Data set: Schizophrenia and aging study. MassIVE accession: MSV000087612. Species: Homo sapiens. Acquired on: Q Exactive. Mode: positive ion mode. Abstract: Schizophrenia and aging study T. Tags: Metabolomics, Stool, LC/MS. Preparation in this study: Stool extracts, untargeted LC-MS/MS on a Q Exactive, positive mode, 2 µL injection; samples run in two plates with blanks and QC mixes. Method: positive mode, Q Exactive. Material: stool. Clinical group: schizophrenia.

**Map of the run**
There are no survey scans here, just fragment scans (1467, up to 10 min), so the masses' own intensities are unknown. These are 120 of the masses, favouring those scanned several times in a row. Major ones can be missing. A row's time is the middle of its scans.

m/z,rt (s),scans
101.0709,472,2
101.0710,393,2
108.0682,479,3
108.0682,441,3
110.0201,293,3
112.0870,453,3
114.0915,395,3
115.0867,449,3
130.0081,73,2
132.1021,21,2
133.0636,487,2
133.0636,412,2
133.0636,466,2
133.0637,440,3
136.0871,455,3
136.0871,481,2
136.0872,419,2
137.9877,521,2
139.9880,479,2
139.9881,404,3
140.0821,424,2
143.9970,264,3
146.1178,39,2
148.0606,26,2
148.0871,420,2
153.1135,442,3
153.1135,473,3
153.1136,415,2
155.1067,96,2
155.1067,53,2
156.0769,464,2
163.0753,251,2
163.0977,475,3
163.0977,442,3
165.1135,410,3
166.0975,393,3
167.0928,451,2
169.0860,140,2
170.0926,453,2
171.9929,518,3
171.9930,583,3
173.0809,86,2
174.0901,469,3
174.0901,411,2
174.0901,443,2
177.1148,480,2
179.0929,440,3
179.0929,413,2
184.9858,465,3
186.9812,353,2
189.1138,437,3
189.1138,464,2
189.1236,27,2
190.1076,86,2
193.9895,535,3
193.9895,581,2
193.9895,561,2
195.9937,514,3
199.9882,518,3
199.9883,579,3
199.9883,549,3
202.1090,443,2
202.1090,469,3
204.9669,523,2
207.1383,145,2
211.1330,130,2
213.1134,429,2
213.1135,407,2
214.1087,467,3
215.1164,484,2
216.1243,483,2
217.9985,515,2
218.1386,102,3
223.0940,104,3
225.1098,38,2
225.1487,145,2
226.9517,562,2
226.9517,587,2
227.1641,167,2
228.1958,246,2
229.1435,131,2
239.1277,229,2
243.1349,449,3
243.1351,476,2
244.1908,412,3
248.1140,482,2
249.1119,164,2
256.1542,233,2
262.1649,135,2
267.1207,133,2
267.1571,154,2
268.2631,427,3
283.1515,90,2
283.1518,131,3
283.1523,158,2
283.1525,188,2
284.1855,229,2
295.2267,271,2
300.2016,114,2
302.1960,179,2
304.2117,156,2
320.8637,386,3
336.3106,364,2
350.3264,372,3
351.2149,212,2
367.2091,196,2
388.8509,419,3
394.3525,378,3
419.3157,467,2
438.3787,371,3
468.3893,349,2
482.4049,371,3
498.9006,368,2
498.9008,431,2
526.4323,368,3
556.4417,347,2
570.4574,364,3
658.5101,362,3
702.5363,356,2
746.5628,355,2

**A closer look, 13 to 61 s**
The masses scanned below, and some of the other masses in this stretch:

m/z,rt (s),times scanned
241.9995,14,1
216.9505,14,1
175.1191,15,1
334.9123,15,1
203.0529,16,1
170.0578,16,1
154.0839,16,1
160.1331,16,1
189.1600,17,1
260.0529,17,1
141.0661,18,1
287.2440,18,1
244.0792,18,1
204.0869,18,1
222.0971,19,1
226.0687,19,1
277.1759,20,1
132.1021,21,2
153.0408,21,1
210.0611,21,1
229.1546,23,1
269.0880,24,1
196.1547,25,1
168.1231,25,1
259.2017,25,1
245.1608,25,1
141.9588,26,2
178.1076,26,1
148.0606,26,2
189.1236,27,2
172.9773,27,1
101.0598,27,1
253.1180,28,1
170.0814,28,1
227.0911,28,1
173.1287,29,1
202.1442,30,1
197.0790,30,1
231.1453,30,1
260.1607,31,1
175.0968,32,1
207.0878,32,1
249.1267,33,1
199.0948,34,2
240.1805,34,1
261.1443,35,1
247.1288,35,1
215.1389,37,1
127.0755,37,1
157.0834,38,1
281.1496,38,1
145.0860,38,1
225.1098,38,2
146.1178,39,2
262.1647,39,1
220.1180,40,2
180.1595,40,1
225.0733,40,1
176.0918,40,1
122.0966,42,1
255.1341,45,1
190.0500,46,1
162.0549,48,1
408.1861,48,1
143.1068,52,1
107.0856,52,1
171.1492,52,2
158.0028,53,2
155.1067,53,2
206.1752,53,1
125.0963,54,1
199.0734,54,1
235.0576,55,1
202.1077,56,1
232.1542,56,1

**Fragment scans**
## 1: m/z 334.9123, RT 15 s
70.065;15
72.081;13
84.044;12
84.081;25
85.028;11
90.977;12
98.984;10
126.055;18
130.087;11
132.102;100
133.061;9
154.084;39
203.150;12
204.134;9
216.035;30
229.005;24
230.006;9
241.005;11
Reads as inorganic or metal-containing ion. This scan alone may not settle the call.

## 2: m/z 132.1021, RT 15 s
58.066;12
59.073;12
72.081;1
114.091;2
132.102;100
Likely formula C6H13NO2 ([M+H]+, ion C6H14NO2+).
Annotated peaks:
58.066 C3H8N+ (C3H6O2 lost)
72.081 C4H10N+ (C2H4O2 lost)
114.091 C6H12NO+ (H2O lost)
132.102 precursor

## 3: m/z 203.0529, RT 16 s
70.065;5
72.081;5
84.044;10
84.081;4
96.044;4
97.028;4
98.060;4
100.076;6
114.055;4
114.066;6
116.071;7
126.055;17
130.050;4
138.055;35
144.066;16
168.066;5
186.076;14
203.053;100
Fragments with one fitting formula: 138.055 C7H8NO2+, 130.050 C5H8NO3+, 126.055 C6H8NO2+, 98.060 C5H8NO+, 96.044 C5H6NO+, 84.044 C4H6NO+. Possible markers: 84.044 (glutamate or glutamine fragment).

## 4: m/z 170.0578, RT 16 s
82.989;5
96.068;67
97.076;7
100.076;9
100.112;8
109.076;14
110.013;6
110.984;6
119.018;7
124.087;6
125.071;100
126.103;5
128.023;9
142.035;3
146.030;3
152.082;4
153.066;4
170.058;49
Elutes with scan 2, and together they fit one molecule, C6H13NO2, as [M+H]+ there and [M+K]+ here. The ion is then C6H13KNO2+.

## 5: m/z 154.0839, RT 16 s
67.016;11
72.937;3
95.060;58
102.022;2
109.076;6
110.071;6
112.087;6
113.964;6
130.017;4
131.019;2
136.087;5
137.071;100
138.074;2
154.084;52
Elutes with scan 2, and together they fit one molecule, C6H13NO2, as [M+H]+ there and [M+Na]+ here. So this ion is probably C6H13NNaO2+.

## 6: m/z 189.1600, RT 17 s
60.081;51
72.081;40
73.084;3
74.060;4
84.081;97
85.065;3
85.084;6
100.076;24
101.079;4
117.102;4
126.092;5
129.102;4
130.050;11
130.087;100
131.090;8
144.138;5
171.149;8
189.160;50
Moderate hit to Nepsilon,nepsilon,nepsilon-trimethyllysine, C[N+](C)(C)CCCCC(N)C(=O)[O-]; C9H20N2O2 as [M+H]+. The formula is firmer than the structure.
Annotated peaks:
60.081 C3H10N+
84.081 C5H10N+
130.087 C6H12NO2+ (C3H9N lost)
144.138 C8H18NO+ (CH3NO lost)
189.160 precursor

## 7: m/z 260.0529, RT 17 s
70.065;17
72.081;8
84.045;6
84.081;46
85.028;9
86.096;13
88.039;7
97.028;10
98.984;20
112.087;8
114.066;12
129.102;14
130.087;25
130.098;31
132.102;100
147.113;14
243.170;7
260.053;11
Likely formula C8H15NO6 ([M+K]+, ion C8H15KNO6+). This ion alone may not settle the call.
Annotated peaks:
70.065 C4H8N+
72.081 C4H10N+
84.045 C4H6NO+
84.081 C5H10N+
85.028 C4H5O2+
86.096 C5H12N+
88.039 C3H6NO2+
97.028 C5H5O2+
98.984 C2H4KO2+
130.087 C6H12NO2+
132.102 C6H14NO2+
260.053 precursor

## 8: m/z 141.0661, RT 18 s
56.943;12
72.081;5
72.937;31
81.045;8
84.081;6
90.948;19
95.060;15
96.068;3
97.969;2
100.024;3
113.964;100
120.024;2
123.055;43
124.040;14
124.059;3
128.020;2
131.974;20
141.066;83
Tentative composition C6H9N2O2+. Some main peaks are unassigned, so the spectrum may be mixed.

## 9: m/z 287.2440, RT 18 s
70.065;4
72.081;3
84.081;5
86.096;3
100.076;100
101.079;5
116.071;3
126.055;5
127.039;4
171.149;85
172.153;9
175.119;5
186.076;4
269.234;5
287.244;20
[M+H]+ of C14H30N4O2, probably N1,N12-Diacetylspermine, CC(=O)NCCCNCCCCNCCCNC(C)=O. Class: Carboximidic acids and derivatives.
Candidates for C14H30N4O2 [M+H]+, with the chance of each:
N1,N12-Diacetylspermine, CC(=O)NCCCNCCCCNCCCNC(C)=O: 73%
other: 27%
Annotated peaks:
84.081 C5H10N+
100.076 C5H10NO+ (*CCCNC(C)=O)
126.055 C6H8NO2+
171.149 C9H19N2O+ (*CCCCNCCCNC(C)=O)
175.119 C6H15N4O2+
269.234 C14H29N4O+ (H2O lost)
287.244 precursor

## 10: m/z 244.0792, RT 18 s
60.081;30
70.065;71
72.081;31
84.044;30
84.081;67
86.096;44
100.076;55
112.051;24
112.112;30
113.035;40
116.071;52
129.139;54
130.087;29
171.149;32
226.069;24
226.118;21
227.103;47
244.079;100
Appears at about the same time as scan 7, and together they fit one molecule, C8H15NO6, as [M+K]+ there and [M+Na]+ here. That would make the ion C8H15NNaO6+.
Annotated peaks:
60.081 C3H10N+
70.065 C4H8N+
72.081 C4H10N+
84.044 C4H6NO+
84.081 C5H10N+
86.096 C5H12N+
100.076 C5H10NO+
116.071 C5H10NO2+
130.087 C6H12NO2+
226.069 C8H13NNaO5+ (H2O lost)
244.079 precursor

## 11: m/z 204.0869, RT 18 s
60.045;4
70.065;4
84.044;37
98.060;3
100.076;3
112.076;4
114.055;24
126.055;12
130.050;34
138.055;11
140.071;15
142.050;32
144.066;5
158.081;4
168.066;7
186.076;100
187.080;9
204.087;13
Likely formula C8H13NO5 ([M+H]+, ion C8H14NO5+). Class: Carboxylic acids and derivatives.
Annotated peaks:
70.065 C4H8N+
84.044 C4H6NO+
114.055 C5H8NO2+ (C3H6O3 lost)
126.055 C6H8NO2+ (C2H6O3 lost)
130.050 C5H8NO3+ (C3H6O2 lost)
138.055 C7H8NO2+
140.071 C7H10NO2+ (CH2O2 + H2O lost)
142.050 C6H8NO3+ (C2H6O2 lost)
144.066 C6H10NO3+ (C2H4O2 lost)
168.066 C8H10NO3+ (2 H2O lost)
186.076 C8H12NO4+ (H2O lost)
204.087 precursor

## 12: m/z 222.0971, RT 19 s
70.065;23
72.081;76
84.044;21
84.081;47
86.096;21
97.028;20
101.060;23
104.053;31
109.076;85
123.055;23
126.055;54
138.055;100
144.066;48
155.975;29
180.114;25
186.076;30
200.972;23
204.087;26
Elutes with scan 7, and the two masses fit one molecule, C8H15NO6, as [M+K]+ there and [M+H]+ here. So this ion is probably C8H16NO6+.
Annotated peaks:
70.065 C4H8N+
72.081 C4H10N+
84.044 C4H6NO+
84.081 C5H10N+
86.096 C5H12N+
97.028 C5H5O2+
101.060 C5H9O2+
126.055 C6H8NO2+
138.055 C7H8NO2+
144.066 C6H10NO3+ (C2H6O3 lost)
186.076 C8H12NO4+ (2 H2O lost)
204.087 C8H14NO5+ (H2O lost)

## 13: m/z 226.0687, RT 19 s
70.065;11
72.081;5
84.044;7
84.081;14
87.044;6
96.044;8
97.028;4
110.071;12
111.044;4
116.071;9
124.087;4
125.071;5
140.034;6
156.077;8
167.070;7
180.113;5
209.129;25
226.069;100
Elutes with scan 11, and the two masses fit one molecule, C8H13NO5, as [M+H]+ there and [M+Na]+ here. That would make the ion C8H13NNaO5+.
Annotated peaks:
70.065 C4H8N+
72.081 C4H10N+
84.044 C4H6NO+
84.081 C5H10N+
87.044 C4H7O2+
96.044 C5H6NO+
97.028 C5H5O2+
111.044 C6H7O2+
116.071 C5H10NO2+
140.034 C6H6NO3+
226.069 precursor

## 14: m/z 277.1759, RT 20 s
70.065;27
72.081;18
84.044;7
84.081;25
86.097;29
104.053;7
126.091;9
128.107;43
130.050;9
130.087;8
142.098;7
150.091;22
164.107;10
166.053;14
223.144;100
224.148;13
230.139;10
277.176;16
Likely formula C12H24N2O5 ([M+H]+, ion C12H25N2O5+).
Candidates for C12H24N2O5 [M+H]+, with the chance of each:
CC(=O)NCCCCCNCC(=O)C(O)C(O)CO (in silico): 12%
other: 88%
Annotated peaks:
70.065 C4H8N+
72.081 C4H10N+
84.044 C4H6NO+
84.081 C5H10N+
86.097 C5H12N+
126.091 C7H12NO+
128.107 C7H14NO+
130.050 C5H8NO3+
130.087 C6H12NO2+
150.091 C9H12NO+
164.107 C10H14NO+
223.144 C12H19N2O2+ (3 H2O lost)
230.139 C11H20NO4+ (CH5NO lost)
277.176 precursor

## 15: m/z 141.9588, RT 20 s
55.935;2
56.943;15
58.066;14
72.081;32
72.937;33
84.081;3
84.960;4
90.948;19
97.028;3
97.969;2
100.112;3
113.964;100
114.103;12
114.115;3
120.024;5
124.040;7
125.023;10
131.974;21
Reads as inorganic or metal-containing ion.

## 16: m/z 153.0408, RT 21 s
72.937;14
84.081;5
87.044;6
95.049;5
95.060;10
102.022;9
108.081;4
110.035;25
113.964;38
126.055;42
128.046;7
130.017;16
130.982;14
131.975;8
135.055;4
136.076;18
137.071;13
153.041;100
Likely formula C5H4N4O2 ([M+H]+, ion C5H5N4O2+).

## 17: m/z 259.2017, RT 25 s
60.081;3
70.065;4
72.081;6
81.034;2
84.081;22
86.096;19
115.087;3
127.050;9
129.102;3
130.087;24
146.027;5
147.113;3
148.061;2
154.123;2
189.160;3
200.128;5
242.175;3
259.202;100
The ion is C13H27N2O3+. Class: Carboxylic acids and derivatives.
Annotated peaks:
60.081 C3H10N+
70.065 C4H8N+
72.081 C4H10N+
81.034 C5H5O+
84.081 C5H10N+
86.096 C5H12N+
115.087 C5H11N2O+
127.050 C5H7N2O2+
129.102 C6H13N2O+
130.087 C6H12NO2+
147.113 C6H15N2O2+
154.123 C9H16NO+
189.160 C9H21N2O2+ (C4H6O lost)
200.128 C10H18NO3+ (C3H9N lost)
242.175 C13H24NO3+ (NH3 lost)
259.202 precursor

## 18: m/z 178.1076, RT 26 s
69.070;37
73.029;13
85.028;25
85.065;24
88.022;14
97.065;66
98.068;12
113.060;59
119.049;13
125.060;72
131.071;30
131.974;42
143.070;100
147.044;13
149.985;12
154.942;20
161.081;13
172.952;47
Likely formula C7H12O4 ([M+NH4]+, ion C7H16NO4+).
Annotated peaks:
69.070 C5H9+
73.029 C3H5O2+
85.028 C4H5O2+
85.065 C5H9O+ (C2H7NO3 lost)
97.065 C6H9O+
113.060 C6H9O2+
125.060 C7H9O2+ (2 H2O + NH3 lost)
131.071 C6H11O3+ (CH5NO lost)
143.070 C7H11O3+ (H2O + NH3 lost)
161.081 C7H13O4+ (NH3 lost)

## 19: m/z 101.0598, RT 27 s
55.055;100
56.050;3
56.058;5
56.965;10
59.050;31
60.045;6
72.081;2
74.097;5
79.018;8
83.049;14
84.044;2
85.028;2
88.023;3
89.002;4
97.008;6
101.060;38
Likely formula C5H8O2 ([M+H]+, ion C5H9O2+).
Candidates for C5H8O2 [M+H]+, with the chance of each:
5-valerolactone, O=C1CCCCO1: 23%
4-pentenoic acid, C=CCCC(=O)O: 5%
Gamma-Valerolactone, CC1CCC(=O)O1: 5%
Glutaraldehyde, O=CCCCC=O: 3%
other: 64%
Annotated peaks:
55.055 C4H7+ (CH2O2 lost)
59.050 C3H7O+ (C2H2O lost)
83.049 C5H7O+ (H2O lost)
101.060 precursor

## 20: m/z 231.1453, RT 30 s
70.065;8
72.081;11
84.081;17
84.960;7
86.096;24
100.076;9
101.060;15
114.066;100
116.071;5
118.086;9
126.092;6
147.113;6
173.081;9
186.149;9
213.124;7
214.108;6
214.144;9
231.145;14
Likely formula C9H18N4O3 ([M+H]+, ion C9H19N4O3+).
Candidates for C9H18N4O3 [M+H]+, with the chance of each:
CC(C)C(NC(=O)CN(C)C(=N)N)C(=O)O: 44%
CC(NC(=N)N)C(=O)NC(C(=O)O)C(C)C (in silico): 4%
other: 52%
Annotated peaks:
70.065 C4H8N+
72.081 C4H10N+
84.081 C5H10N+
86.096 C5H12N+
100.076 C5H10NO+
101.060 C5H9O2+
114.066 C4H8N3O+
118.086 C5H12NO2+
126.092 C7H12NO+
147.113 C6H15N2O2+ (C3H4N2O lost)
231.145 precursor

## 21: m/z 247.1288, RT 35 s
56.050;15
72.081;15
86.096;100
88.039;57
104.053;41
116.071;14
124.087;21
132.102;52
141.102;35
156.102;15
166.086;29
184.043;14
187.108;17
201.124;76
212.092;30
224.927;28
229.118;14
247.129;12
Tentative: aspartylleucine (C10H18N2O5, [M+H]+), CC(C)CC(NC(=O)C(N)CC(=O)O)C(=O)O, or a close isomer.
Annotated peaks:
56.050 C3H6N+
72.081 C4H10N+
86.096 C5H12N+
88.039 C3H6NO2+
116.071 C5H10NO2+
132.102 C6H14NO2+
141.102 C7H13N2O+
156.102 C8H14NO2+ (C2H5NO3 lost)
166.086 C9H12NO2+
187.108 C8H15N2O3+ (C2H4O2 lost)
201.124 C9H17N2O3+ (CH2O2 lost)
212.092 C10H14NO4+ (H2O + NH3 lost)
229.118 C10H17N2O4+ (H2O lost)
247.129 precursor

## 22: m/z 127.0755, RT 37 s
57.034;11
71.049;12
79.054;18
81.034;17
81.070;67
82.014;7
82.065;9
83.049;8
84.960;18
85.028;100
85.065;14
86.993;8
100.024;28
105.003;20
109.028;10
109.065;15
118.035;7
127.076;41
The ion is C7H11O2+.
Annotated peaks:
57.034 C3H5O+ (C4H6O lost)
71.049 C4H7O+ (C3H4O lost)
79.054 C6H7+ (CH4O2 lost)
81.034 C5H5O+ (C2H6O lost)
81.070 C6H9+ (CH2O2 lost)
83.049 C5H7O+ (C2H4O lost)
85.028 C4H5O2+ (C3H6 lost)
85.065 C5H9O+ (C2H2O lost)
109.065 C7H9O+ (H2O lost)
127.076 precursor

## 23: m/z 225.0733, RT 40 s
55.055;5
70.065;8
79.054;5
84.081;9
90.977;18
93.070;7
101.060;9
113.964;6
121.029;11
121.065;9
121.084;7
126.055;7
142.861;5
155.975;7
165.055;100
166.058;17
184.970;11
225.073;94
The ion is C9H14NaO5+. This ion alone may not settle the call.
Annotated peaks:
55.055 C4H7+
79.054 C6H7+
93.070 C7H9+
101.060 C5H9O2+
121.029 C7H5O2+
121.065 C8H9O+
165.055 C9H9O3+
225.073 precursor

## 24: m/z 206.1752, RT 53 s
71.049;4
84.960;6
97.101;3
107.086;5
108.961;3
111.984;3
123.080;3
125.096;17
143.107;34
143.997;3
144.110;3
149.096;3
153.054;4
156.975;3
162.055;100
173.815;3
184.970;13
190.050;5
Likely formula C10H20O3 ([M+NH4]+, ion C10H24NO3+). Some main peaks are unassigned, so the spectrum may be mixed.

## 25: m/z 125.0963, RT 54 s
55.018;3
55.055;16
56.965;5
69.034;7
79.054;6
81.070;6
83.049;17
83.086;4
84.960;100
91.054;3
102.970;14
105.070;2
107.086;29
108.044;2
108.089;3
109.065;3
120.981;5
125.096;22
Likely formula C8H12O ([M+H]+, ion C8H13O+). Some main peaks are unassigned, so the spectrum may be mixed.

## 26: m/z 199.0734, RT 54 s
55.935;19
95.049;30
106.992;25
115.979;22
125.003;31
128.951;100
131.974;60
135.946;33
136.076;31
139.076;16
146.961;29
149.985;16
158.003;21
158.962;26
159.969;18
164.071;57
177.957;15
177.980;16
Likely calcium adduct ion: CaC5H16N2O2Na+.

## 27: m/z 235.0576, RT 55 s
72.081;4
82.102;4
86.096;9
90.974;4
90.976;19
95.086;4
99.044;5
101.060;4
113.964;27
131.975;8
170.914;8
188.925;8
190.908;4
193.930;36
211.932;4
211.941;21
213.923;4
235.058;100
Reads as inorganic or metal-containing ion.

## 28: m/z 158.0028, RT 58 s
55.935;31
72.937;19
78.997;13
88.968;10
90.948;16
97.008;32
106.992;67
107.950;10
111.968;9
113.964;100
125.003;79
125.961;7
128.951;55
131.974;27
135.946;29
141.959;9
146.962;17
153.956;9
Likely iron adduct ion: FeC5H10O2+.

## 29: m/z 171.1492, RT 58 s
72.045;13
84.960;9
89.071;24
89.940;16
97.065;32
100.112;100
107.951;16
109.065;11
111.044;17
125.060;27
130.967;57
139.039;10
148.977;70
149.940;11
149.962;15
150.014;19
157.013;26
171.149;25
Tentative composition C9H19N2O+. Some main peaks are unassigned, so the spectrum may be mixed.

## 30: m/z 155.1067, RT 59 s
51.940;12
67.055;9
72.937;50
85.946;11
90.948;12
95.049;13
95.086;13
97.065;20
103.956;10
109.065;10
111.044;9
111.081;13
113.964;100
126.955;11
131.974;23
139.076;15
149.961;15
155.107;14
Likely formula C9H14O2 ([M+H]+, ion C9H15O2+). Some main peaks are unassigned, so the spectrum may be mixed.

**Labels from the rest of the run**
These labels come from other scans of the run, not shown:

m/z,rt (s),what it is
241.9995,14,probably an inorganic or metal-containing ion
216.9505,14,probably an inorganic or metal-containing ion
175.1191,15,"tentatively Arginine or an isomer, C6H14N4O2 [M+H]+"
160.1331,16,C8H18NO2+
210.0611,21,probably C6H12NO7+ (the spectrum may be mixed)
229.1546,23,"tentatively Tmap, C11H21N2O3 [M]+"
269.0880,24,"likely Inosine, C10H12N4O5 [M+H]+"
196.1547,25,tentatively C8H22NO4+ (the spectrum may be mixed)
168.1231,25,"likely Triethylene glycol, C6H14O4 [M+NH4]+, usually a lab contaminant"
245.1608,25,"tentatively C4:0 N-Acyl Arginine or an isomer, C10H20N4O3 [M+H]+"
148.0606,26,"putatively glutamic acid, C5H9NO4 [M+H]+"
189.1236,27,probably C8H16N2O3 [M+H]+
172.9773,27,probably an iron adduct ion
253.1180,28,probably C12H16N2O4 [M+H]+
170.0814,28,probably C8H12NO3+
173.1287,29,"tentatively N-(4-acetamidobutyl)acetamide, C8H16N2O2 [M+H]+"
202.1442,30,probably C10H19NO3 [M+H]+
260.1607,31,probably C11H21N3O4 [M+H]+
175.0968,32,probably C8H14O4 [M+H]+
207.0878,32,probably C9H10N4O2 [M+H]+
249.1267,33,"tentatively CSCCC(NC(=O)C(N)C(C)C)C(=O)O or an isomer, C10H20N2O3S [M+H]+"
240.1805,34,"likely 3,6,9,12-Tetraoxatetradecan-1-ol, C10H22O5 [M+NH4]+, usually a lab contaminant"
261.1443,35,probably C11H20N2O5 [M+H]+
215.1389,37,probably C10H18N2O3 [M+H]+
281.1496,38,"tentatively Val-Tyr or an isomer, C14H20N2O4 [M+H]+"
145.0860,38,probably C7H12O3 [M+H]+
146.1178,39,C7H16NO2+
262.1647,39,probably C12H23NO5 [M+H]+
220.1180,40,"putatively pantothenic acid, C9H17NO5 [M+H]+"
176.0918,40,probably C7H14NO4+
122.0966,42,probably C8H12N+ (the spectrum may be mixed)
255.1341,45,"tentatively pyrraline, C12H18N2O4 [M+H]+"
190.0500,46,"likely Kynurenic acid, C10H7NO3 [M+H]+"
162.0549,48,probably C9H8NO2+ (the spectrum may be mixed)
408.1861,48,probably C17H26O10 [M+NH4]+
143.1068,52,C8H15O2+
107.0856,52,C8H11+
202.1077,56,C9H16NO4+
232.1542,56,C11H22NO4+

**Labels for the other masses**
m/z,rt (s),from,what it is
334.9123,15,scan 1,probably an inorganic or metal-containing ion
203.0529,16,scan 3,no label
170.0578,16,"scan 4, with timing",probably [M+K]+ of the molecule that gives 132.1021 (C6H13NO2)
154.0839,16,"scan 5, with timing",probably [M+Na]+ of the molecule that gives 132.1021 (C6H13NO2)
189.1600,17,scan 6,"tentatively Nepsilon,nepsilon,nepsilon-trimethyllysine or an isomer, C9H20N2O2 [M+H]+"
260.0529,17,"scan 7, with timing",probably [M+K]+ of the molecule that gives 222.0971 (C8H15NO6)
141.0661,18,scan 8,tentatively C6H9N2O2+ (the spectrum may be mixed)
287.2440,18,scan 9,"likely N1,N12-Diacetylspermine, C14H30N4O2 [M+H]+"
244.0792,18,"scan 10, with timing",probably [M+Na]+ of the molecule that gives 222.0971 (C8H15NO6)
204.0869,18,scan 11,probably C8H13NO5 [M+H]+
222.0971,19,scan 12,probably C8H15NO6 [M+H]+
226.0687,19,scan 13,tentatively C8H13NNaO5+
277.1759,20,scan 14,probably C12H24N2O5 [M+H]+
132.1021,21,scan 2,probably C6H13NO2 [M+H]+
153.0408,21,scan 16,probably C5H4N4O2 [M+H]+
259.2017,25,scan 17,C13H27N2O3+
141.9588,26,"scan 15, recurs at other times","probably an inorganic or metal-containing ion (perhaps background, or a peak's tail)"
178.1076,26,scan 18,probably C7H12O4 [M+NH4]+
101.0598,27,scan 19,probably C5H8O2 [M+H]+
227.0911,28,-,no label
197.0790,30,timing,probably [M+Na]+ of the molecule that gives 175.0968 (C8H14O4)
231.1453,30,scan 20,probably C9H18N4O3 [M+H]+
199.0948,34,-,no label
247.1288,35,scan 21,"tentatively aspartylleucine or an isomer, C10H18N2O5 [M+H]+"
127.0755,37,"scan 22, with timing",probably [M+H-H2O]+ of the molecule that gives 145.0860 (C7H12O3)
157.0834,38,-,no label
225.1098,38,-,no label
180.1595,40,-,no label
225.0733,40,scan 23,probably C9H14NaO5+
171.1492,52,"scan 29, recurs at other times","tentatively C9H19N2O+ (the spectrum may be mixed) (perhaps background, or a peak's tail)"
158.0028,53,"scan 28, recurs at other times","probably an iron adduct ion (perhaps background, or a peak's tail)"
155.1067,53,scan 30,probably C9H14O2 [M+H]+ (the spectrum may be mixed)
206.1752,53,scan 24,probably C10H20O3 [M+NH4]+ (the spectrum may be mixed)
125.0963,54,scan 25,probably C8H12O [M+H]+ (the spectrum may be mixed)
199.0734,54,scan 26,probably a calcium adduct ion
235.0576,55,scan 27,probably an inorganic or metal-containing ion

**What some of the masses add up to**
- At 19 s, 3 masses probably come from one molecule, C8H15NO6: 222.0971 [M+H]+, 244.0792 [M+Na]+ and 260.0529 [M+K]+.
- At 21 s, 3 masses probably come from one molecule, C6H13NO2: 132.1021 [M+H]+, 154.0839 [M+Na]+ and 170.0578 [M+K]+.
- At 32 s, 2 masses probably come from one molecule, C8H14O4: 175.0968 [M+H]+ and 197.0790 [M+Na]+.
- At 38 s, 2 masses probably come from one molecule, C7H12O3: 145.0860 [M+H]+ and 127.0755 [M+H-H2O]+.